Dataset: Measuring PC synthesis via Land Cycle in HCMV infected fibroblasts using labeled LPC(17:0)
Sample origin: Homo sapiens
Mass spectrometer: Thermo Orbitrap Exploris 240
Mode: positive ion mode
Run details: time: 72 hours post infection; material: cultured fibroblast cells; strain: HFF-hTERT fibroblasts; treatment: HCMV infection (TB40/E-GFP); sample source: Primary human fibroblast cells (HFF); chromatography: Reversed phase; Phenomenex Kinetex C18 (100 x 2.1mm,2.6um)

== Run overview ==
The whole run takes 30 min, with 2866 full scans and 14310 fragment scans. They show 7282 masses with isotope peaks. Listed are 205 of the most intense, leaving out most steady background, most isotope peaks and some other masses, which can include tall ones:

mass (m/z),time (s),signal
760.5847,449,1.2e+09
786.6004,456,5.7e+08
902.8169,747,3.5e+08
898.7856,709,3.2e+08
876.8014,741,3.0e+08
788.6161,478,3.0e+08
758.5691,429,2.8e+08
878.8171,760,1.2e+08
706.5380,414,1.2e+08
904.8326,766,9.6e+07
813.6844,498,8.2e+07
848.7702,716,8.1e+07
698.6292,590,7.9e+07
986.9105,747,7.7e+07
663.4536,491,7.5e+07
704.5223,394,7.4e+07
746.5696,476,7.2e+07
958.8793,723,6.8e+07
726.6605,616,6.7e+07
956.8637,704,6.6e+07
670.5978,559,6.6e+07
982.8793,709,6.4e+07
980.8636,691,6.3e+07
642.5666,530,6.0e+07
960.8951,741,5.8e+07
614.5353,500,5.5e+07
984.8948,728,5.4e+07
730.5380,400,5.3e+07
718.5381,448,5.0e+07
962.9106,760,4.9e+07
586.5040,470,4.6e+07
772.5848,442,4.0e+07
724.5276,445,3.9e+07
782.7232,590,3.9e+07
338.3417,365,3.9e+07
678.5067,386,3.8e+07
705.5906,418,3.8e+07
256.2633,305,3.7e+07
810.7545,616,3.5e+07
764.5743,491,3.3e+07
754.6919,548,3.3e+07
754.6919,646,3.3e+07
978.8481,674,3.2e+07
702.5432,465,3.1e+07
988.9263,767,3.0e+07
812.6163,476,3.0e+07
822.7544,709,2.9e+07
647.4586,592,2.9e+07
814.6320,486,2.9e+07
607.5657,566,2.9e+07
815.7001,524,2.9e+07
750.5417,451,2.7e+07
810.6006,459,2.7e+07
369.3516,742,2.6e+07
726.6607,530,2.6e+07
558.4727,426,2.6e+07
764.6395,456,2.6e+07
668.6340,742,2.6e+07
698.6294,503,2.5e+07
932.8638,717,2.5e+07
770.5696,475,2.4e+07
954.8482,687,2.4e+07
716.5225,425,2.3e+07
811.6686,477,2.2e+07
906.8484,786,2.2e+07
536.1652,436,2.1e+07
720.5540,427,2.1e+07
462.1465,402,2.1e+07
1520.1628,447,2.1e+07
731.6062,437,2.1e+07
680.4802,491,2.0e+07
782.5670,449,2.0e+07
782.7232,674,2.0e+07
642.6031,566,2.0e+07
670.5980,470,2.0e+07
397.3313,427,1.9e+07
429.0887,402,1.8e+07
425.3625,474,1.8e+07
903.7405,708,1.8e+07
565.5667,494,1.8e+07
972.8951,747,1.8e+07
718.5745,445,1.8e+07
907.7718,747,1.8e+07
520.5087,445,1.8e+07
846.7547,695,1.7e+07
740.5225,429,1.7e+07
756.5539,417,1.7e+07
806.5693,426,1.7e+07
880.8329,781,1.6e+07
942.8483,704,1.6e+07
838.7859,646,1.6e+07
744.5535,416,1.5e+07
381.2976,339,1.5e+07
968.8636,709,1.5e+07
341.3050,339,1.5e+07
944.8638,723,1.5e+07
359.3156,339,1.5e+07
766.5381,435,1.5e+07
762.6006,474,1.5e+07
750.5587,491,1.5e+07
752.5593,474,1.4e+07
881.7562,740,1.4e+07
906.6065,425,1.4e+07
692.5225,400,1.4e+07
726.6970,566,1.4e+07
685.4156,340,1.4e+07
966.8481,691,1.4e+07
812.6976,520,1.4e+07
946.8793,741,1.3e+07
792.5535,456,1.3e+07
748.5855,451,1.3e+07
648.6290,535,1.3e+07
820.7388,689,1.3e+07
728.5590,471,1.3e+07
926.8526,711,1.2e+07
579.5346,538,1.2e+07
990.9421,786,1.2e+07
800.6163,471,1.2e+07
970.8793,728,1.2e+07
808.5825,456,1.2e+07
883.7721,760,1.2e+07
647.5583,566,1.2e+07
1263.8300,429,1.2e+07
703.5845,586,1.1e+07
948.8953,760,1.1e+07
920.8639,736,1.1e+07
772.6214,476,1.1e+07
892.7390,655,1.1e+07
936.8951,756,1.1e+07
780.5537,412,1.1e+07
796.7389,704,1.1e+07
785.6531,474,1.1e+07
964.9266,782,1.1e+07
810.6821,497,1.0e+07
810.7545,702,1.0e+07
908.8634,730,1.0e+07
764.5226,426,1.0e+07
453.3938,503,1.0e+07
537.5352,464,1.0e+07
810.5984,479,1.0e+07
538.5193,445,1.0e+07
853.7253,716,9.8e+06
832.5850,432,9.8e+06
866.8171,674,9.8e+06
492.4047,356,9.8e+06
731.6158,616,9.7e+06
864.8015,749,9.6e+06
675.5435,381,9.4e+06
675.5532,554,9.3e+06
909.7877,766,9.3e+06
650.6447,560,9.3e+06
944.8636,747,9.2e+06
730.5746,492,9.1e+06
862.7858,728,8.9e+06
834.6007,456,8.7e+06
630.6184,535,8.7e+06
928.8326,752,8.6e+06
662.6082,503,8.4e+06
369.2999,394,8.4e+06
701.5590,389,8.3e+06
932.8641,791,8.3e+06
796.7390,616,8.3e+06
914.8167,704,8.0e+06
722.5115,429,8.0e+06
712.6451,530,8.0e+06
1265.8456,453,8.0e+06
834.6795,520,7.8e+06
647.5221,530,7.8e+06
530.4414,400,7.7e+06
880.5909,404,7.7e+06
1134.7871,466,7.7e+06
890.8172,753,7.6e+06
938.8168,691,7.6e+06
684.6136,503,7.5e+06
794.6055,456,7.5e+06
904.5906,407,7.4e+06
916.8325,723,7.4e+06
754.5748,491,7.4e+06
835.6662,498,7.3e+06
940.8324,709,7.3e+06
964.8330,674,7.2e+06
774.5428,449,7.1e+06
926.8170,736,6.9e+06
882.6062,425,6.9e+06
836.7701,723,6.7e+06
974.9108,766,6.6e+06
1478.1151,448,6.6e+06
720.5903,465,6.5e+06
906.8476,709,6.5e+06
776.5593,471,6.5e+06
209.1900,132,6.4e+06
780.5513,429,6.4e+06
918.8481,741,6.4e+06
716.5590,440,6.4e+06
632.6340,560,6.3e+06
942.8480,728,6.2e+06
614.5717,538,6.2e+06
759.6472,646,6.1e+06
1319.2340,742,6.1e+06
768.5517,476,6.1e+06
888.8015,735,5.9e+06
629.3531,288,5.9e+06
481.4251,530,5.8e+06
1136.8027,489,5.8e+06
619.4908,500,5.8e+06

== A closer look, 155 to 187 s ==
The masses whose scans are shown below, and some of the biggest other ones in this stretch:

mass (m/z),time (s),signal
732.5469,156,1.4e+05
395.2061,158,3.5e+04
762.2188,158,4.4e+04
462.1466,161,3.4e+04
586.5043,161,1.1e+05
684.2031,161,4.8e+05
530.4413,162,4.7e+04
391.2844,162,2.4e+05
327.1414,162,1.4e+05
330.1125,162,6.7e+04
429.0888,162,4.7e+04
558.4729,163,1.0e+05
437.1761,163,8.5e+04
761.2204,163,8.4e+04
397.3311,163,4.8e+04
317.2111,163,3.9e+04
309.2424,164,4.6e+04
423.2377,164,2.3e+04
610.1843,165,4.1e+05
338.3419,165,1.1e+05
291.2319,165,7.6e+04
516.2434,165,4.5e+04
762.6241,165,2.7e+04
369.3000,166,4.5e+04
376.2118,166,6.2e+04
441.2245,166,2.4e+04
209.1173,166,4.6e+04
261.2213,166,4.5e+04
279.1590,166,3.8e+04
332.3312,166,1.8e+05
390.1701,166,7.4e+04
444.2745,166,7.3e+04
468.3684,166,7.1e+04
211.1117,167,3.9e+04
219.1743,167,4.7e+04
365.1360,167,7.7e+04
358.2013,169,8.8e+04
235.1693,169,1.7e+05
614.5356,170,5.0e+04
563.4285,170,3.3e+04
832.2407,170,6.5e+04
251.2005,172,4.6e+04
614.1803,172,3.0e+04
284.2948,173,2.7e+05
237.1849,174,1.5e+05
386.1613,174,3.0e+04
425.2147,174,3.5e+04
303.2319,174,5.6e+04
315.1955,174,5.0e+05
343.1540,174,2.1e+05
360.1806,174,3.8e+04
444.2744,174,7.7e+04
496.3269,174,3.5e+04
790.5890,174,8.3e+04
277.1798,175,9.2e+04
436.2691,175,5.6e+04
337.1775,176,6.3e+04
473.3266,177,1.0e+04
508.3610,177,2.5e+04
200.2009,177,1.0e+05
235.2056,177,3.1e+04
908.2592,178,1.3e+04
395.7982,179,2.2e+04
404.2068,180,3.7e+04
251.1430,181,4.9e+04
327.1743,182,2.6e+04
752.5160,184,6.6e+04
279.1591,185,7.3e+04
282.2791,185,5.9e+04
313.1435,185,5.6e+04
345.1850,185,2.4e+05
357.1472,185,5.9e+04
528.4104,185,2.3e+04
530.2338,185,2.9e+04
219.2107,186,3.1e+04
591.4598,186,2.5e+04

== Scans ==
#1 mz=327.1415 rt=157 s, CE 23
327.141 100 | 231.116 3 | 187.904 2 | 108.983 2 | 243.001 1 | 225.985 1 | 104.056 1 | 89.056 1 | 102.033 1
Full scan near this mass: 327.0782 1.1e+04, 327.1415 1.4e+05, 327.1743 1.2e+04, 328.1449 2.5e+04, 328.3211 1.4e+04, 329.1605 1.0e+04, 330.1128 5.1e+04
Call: Best ion formula, uncertain: C14H24NaO7+. This scan alone may not settle the call.

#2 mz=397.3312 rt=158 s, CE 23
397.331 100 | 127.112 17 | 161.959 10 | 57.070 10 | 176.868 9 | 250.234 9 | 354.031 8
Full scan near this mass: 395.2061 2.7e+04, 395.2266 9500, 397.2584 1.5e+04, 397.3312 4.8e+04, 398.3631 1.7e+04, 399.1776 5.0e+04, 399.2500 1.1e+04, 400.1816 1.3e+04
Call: Best ion formula, uncertain: C24H45O4+. Possibly formed in the source.

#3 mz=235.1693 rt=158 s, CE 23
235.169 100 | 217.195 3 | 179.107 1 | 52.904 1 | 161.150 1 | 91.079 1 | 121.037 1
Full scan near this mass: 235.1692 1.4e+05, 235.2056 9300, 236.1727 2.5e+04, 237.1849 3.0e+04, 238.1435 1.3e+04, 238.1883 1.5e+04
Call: Composition C15H23O2+; not identified further. This scan alone may not settle the call.

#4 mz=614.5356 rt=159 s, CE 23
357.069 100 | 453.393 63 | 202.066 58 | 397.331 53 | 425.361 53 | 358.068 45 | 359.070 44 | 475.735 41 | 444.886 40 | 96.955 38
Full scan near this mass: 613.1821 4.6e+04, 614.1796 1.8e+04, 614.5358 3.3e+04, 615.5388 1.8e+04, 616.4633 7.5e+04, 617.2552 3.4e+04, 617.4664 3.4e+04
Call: Best ion formula, uncertain: C36H72NO6+. Much of the strong signal is not assigned to this ion.

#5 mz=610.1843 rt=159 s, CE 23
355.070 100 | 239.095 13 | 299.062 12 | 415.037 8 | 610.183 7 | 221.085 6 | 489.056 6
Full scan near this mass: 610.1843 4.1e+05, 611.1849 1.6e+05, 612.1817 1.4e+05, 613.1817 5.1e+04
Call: Reads as siloxane background ion. Estimated probability 0.95.

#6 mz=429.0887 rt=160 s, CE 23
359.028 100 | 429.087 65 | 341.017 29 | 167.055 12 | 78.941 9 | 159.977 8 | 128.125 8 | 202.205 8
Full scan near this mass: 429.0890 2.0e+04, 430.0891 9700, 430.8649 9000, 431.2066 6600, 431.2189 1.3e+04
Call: Reads as siloxane background ion. Estimated probability 0.95.

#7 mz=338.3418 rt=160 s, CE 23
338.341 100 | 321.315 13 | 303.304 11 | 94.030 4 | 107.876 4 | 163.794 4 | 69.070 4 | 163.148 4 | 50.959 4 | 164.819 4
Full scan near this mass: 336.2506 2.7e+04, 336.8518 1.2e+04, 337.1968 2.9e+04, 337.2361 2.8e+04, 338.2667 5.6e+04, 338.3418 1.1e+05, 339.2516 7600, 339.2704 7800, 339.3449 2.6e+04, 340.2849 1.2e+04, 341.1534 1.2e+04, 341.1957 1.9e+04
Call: Composition C22H44NO+; not identified further. Estimated probability 0.97.
Annotated peaks:
- m/z 69.070 C5H9+
- m/z 163.148 C12H19+
- m/z 303.304 C22H39+
- m/z 321.315 C22H41O+
- m/z 338.341 C22H44NO+ precursor

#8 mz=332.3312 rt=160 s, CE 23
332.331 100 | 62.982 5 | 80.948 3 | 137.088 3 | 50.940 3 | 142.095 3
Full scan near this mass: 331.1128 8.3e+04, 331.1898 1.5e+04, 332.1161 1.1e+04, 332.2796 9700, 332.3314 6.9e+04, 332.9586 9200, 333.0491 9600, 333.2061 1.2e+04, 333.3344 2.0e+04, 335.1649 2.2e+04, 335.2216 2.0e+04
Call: Best ion formula, uncertain: C23H42N+.

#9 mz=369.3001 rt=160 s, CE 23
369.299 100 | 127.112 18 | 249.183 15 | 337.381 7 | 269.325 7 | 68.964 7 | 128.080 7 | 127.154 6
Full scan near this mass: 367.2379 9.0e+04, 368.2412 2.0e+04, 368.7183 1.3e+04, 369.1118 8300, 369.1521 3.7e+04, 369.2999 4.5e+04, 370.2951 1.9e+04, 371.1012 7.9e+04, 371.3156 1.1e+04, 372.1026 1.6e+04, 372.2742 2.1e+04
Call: Best ion formula, uncertain: C22H41O4+. The spectrum may be mixed.

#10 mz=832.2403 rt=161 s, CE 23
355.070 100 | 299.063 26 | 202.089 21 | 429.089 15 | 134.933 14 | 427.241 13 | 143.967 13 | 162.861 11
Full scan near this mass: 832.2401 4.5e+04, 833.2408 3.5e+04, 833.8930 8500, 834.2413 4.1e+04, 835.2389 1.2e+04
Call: Reads as siloxane background ion. This scan alone may not settle the call. Estimated probability 0.93.

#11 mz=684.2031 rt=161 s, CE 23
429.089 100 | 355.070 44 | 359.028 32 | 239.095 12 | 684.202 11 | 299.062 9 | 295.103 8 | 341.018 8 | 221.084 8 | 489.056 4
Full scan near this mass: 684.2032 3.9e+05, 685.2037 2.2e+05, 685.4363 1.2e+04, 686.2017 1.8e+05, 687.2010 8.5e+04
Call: Reads as siloxane background ion. Estimated probability 0.95.

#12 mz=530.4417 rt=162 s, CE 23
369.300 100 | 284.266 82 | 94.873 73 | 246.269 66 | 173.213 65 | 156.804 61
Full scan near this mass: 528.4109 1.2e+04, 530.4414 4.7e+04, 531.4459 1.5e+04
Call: Best ion formula, uncertain: C30H60NO6+.

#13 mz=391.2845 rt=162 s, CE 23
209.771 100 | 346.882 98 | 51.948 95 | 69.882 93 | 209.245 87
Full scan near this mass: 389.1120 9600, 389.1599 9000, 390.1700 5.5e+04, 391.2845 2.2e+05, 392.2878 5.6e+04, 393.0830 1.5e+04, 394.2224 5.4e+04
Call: Best ion formula, uncertain: C24H39O4+. Much of the strong signal is not assigned to this ion.

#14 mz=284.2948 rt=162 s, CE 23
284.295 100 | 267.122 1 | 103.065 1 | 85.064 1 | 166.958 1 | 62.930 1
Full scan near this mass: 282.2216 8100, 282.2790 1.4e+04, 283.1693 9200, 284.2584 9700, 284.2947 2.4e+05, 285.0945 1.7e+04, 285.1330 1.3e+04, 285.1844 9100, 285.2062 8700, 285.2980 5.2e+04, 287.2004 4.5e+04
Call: Best ion formula, uncertain: C18H38NO+.

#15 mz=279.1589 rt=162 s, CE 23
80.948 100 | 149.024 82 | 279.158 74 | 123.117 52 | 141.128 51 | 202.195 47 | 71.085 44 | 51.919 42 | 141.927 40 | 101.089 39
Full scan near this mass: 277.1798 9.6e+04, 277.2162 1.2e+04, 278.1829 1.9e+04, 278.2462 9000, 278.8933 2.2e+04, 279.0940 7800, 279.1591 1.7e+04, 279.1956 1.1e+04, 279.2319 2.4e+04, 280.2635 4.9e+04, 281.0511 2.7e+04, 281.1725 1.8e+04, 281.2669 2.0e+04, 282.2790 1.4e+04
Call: Likely formula C16H22O4 ([M+H]+, ion C16H23O4+). The spectrum may be mixed.

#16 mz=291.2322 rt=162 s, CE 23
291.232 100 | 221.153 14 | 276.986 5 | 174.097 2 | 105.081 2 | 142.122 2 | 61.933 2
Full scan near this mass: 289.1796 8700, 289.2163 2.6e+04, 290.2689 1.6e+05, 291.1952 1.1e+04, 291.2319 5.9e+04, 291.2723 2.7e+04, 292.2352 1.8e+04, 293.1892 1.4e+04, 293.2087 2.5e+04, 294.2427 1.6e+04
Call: Best ion formula, uncertain: C19H31O2+. This scan alone may not settle the call. Estimated probability 0.73.
Annotated peaks:
- m/z 221.153 C14H21O2+
- m/z 291.232 C19H31O2+ precursor

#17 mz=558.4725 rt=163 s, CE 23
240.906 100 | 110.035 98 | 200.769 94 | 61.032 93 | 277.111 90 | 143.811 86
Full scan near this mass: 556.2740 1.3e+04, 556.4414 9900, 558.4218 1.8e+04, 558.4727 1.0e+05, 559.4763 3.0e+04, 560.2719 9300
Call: Best ion formula, uncertain: C32H64NO6+. This scan alone may not settle the call. Much of the strong signal is not assigned to this ion.

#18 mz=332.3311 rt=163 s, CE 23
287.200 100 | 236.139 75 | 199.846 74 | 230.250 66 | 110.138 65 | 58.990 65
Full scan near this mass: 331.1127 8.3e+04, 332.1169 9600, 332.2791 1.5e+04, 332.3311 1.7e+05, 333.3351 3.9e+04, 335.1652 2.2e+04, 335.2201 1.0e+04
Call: Composition C23H42N+; not identified further. This scan alone may not settle the call. Much of the strong signal is not assigned to this ion.

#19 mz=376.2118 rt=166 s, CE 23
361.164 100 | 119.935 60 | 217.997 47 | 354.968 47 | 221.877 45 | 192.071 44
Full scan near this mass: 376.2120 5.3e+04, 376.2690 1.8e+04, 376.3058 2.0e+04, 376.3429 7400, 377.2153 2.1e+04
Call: Best ion formula, uncertain: C21H30NO5+. Another ion of the same compound would help confirm this. Much of the strong signal is not assigned to this ion.

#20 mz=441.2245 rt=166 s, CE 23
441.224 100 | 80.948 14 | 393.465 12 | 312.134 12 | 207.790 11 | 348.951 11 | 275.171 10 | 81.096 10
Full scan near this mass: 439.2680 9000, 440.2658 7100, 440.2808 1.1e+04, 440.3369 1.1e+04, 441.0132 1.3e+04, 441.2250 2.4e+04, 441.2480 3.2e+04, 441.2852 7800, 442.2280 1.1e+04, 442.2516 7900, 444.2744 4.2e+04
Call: Best ion formula, uncertain: C24H34NaO6+. This scan alone may not settle the call. The spectrum may be mixed.

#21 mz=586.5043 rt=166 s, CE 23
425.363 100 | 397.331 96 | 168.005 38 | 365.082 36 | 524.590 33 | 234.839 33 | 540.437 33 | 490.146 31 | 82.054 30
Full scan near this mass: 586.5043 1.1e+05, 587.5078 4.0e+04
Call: Likely formula C34H64O6 ([M+NH4]+, ion C34H68NO6+). Estimated probability 0.74.
Annotated peaks:
- m/z 397.331 C24H45O4+
- m/z 425.363 C26H49O4+

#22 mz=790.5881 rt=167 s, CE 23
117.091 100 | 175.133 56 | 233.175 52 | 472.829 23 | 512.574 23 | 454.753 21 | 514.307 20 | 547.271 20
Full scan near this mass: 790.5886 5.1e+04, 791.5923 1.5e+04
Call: Likely formula C39H80O14 ([M+NH4]+, ion C39H84NO14+). Estimated probability 0.74. Likely class: Organooxygen compounds.
Possible structures for C39H80O14 [M+NH4]+ (probability):
- CC(O)COC(C)COC(C)COC(C)COC(C)COC(C)COC(C)COC(C)COC(C)COC(C)COC(C)COC(C)COC(C)CO, p=49%
- none of these, p=51%
Annotated peaks:
- m/z 117.091 C6H13O2+
- m/z 175.133 C9H19O3+
- m/z 233.175 C12H25O4+

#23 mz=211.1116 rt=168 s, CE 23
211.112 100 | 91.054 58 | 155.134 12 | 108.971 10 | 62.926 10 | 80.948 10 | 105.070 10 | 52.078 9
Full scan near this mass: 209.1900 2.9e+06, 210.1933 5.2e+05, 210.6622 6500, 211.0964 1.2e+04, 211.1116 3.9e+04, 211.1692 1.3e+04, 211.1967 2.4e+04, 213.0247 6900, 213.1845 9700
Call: Likely formula C15H14O ([M+H]+, ion C15H15O+). Estimated probability 0.93.
Possible structures for C15H14O [M+H]+ (probability):
- Dihydrochalcone, O=C(CCc1ccccc1)c1ccccc1, p=27%
- none of these, p=73%
Annotated peaks:
- m/z 91.054 C7H7+
- m/z 105.070 C8H9+
- m/z 211.112 C15H15O+ precursor

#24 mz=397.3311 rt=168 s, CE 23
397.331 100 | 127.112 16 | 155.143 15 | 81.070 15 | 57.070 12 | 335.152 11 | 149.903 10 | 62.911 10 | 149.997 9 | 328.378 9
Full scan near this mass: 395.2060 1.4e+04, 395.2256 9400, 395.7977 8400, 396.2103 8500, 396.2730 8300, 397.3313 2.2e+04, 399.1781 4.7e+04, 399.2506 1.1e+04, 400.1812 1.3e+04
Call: Best ion formula, uncertain: C24H45O4+. Possibly formed in the source.

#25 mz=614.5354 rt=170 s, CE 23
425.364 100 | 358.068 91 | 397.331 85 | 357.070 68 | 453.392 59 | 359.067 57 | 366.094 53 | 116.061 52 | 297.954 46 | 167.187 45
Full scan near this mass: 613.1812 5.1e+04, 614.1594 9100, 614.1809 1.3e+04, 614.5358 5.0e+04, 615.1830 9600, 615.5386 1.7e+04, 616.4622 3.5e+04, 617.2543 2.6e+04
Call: Best ion formula, uncertain: C36H72NO6+. Much of the strong signal is not assigned to this ion.

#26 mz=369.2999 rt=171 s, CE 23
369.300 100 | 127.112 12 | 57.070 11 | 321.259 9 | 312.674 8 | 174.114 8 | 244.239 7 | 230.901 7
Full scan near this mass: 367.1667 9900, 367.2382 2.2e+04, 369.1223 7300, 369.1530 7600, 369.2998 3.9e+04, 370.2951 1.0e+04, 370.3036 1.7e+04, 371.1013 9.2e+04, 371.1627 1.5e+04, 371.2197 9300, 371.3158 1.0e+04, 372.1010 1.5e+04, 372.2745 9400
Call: Best ion formula, uncertain: C22H41O4+.

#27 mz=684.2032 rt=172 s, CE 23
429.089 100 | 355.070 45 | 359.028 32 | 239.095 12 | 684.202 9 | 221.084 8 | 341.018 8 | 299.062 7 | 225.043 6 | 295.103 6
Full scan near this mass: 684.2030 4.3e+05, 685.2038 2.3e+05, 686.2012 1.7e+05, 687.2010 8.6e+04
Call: Reads as siloxane background ion. Estimated probability 0.95.

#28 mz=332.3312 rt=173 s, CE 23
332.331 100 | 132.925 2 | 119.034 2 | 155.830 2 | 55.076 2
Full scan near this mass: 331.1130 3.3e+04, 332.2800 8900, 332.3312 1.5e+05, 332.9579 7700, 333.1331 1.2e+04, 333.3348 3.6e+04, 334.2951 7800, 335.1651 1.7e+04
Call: Best ion formula, uncertain: C23H42N+.

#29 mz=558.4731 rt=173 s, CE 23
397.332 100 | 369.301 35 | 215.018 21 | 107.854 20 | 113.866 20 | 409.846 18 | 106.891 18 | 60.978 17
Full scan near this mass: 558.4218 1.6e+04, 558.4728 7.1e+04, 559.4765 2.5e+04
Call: Best ion formula, uncertain: C32H64NO6+.

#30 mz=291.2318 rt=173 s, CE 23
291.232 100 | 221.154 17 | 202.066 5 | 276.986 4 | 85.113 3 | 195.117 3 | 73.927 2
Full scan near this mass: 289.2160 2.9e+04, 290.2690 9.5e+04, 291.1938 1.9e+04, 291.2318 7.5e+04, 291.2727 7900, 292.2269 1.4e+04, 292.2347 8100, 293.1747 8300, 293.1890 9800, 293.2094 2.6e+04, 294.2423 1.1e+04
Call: Best ion formula, uncertain: C19H31O2+. Estimated probability 0.51.
Annotated peaks:
- m/z 221.154 C14H21O2+
- m/z 291.232 C19H31O2+ precursor

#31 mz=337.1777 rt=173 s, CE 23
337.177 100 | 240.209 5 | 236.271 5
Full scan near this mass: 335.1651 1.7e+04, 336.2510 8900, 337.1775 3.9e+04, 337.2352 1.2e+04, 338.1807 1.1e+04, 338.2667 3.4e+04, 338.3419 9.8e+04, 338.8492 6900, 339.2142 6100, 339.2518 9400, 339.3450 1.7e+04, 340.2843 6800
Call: Best ion formula, uncertain: C20H26NaO3+. Another ion of the same compound would help confirm this.

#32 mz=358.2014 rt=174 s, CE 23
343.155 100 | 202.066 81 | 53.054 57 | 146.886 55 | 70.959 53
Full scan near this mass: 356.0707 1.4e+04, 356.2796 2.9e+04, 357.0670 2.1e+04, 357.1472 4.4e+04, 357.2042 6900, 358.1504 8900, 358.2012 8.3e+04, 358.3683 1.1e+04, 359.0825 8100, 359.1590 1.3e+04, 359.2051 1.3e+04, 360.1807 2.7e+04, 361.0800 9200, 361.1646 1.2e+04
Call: Best ion formula, uncertain: C21H28NO4+. This scan alone may not settle the call. Much of the strong signal is not assigned to this ion.

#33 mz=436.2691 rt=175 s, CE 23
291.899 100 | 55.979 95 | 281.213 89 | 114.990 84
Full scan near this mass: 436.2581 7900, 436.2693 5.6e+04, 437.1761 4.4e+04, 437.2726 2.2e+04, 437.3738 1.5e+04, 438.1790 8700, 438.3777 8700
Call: Best ion formula, uncertain: C24H38NO6+. Another ion of the same compound would help confirm this.

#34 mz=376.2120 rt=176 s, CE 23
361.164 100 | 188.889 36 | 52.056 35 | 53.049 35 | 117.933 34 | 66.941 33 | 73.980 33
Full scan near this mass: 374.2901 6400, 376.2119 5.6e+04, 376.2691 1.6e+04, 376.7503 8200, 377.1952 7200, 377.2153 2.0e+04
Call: Best ion formula, uncertain: C21H30NO5+. Another ion of the same compound would help confirm this. Much of the strong signal is not assigned to this ion.

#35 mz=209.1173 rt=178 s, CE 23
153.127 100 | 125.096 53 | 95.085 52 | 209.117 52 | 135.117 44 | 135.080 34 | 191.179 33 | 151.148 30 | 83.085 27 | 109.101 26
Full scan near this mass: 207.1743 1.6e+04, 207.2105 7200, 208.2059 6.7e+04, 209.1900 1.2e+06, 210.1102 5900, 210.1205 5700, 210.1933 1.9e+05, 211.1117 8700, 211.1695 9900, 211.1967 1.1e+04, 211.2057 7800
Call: Composition C12H17O3+; not identified further. Estimated probability 1.00.
Annotated peaks:
- m/z 83.085 C6H11+
- m/z 95.085 C7H11+
- m/z 109.101 C8H13+
- m/z 125.096 C8H13O+
- m/z 135.080 C9H11O+
- m/z 135.117 C10H15+
- m/z 153.127 C10H17O+
- m/z 209.117 C12H17O3+ precursor

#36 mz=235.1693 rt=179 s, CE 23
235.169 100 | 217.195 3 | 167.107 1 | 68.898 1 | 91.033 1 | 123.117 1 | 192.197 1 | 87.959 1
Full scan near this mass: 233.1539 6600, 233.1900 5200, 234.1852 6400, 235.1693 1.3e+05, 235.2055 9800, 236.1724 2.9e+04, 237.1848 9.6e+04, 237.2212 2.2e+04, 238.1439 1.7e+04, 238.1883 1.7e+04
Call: Best ion formula, uncertain: C15H23O2+. This scan alone may not settle the call.

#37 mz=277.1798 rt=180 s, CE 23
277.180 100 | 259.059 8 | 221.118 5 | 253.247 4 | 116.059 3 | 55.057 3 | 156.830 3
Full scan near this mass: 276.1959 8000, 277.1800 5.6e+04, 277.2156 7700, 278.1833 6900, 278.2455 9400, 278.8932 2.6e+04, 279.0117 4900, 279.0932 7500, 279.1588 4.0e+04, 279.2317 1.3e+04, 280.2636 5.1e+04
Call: Best ion formula, uncertain: C17H25O3+. This scan alone may not settle the call.

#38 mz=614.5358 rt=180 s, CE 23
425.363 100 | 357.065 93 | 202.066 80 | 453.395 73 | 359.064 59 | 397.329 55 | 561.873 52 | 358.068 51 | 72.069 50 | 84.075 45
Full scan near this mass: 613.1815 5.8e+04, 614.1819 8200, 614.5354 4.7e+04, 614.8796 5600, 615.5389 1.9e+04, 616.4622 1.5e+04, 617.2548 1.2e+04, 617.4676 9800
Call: Best ion formula, uncertain: C36H72NO6+.

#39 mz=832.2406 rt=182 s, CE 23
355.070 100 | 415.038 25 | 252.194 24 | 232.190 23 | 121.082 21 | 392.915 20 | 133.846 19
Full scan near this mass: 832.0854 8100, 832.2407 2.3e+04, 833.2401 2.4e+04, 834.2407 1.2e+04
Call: Reads as siloxane background ion. This scan alone may not settle the call. Estimated probability 0.93.

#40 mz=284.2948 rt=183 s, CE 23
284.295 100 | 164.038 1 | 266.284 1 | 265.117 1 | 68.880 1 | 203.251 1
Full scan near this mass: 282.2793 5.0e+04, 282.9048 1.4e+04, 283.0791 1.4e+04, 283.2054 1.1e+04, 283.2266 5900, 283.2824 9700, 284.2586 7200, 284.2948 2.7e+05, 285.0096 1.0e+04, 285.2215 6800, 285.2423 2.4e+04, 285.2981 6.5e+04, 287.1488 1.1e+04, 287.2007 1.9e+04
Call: Best ion formula, uncertain: C18H38NO+.

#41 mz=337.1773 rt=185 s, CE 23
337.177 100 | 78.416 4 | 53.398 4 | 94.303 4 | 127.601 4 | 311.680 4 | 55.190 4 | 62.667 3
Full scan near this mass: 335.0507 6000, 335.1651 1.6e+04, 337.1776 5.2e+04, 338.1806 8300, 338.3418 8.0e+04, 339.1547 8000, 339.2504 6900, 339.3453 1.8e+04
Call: Composition C20H26NaO3+; not identified further. Another ion of the same compound would help confirm this.

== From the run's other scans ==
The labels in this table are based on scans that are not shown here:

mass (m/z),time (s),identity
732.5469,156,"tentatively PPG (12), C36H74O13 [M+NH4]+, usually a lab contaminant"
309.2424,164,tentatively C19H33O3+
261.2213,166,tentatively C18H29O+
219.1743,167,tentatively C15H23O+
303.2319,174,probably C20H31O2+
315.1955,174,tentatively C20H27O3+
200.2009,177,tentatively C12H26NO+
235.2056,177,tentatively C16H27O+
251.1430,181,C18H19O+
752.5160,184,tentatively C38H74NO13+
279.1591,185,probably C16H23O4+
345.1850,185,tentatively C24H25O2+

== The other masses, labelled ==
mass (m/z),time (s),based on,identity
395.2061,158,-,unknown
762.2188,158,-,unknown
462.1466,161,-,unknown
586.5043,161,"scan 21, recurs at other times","probably C34H64O6 [M+NH4]+ (perhaps background, or a peak's tail)"
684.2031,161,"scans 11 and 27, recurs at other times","probably a siloxane background ion (perhaps background, or a peak's tail)"
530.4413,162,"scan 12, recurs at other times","tentatively C30H60NO6+ (perhaps background, or a peak's tail)"
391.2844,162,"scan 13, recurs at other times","tentatively C24H39O4+ (the spectrum may be mixed) (perhaps background, or a peak's tail)"
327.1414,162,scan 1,tentatively C14H24NaO7+
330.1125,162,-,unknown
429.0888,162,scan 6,probably a siloxane background ion
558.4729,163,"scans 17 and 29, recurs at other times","tentatively C32H64NO6+ (the spectrum may be mixed) (perhaps background, or a peak's tail)"
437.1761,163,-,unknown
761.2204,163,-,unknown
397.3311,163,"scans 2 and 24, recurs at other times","tentatively C24H45O4+ (perhaps background, or a peak's tail)"
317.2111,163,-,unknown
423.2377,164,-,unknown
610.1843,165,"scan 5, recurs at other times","probably a siloxane background ion (perhaps background, or a peak's tail)"
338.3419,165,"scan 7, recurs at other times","C22H44NO+ (perhaps background, or a peak's tail)"
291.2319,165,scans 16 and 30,tentatively C19H31O2+
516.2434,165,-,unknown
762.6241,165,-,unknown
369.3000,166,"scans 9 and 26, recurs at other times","tentatively C22H41O4+ (the spectrum may be mixed) (perhaps background, or a peak's tail)"
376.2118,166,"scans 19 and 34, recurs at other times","tentatively C21H30NO5+ (the spectrum may be mixed) (perhaps background, or a peak's tail)"
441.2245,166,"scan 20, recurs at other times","tentatively C24H34NaO6+ (the spectrum may be mixed) (perhaps background, or a peak's tail)"
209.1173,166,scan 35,C12H17O3+
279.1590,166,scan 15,probably C16H22O4 [M+H]+ (the spectrum may be mixed)
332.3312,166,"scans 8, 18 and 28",tentatively C23H42N+
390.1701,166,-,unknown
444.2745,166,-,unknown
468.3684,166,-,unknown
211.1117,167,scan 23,probably C15H14O [M+H]+
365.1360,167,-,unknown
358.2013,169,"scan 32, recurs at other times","tentatively C21H28NO4+ (the spectrum may be mixed) (perhaps background, or a peak's tail)"
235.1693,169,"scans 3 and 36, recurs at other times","probably C15H23O2+ (perhaps background, or a peak's tail)"
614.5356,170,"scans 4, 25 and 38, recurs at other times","tentatively C36H72NO6+ (the spectrum may be mixed) (perhaps background, or a peak's tail)"
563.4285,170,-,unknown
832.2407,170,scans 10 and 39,probably a siloxane background ion
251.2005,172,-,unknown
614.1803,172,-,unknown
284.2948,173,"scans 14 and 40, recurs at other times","tentatively C18H38NO+ (perhaps background, or a peak's tail)"
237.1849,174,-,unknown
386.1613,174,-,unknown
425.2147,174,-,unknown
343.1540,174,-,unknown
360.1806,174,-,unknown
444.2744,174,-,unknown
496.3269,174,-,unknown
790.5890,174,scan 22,probably C39H80O14 [M+NH4]+
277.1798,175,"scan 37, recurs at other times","tentatively C17H25O3+ (perhaps background, or a peak's tail)"
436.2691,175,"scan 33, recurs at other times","tentatively C24H38NO6+ (perhaps background, or a peak's tail)"
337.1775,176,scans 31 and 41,tentatively C20H26NaO3+
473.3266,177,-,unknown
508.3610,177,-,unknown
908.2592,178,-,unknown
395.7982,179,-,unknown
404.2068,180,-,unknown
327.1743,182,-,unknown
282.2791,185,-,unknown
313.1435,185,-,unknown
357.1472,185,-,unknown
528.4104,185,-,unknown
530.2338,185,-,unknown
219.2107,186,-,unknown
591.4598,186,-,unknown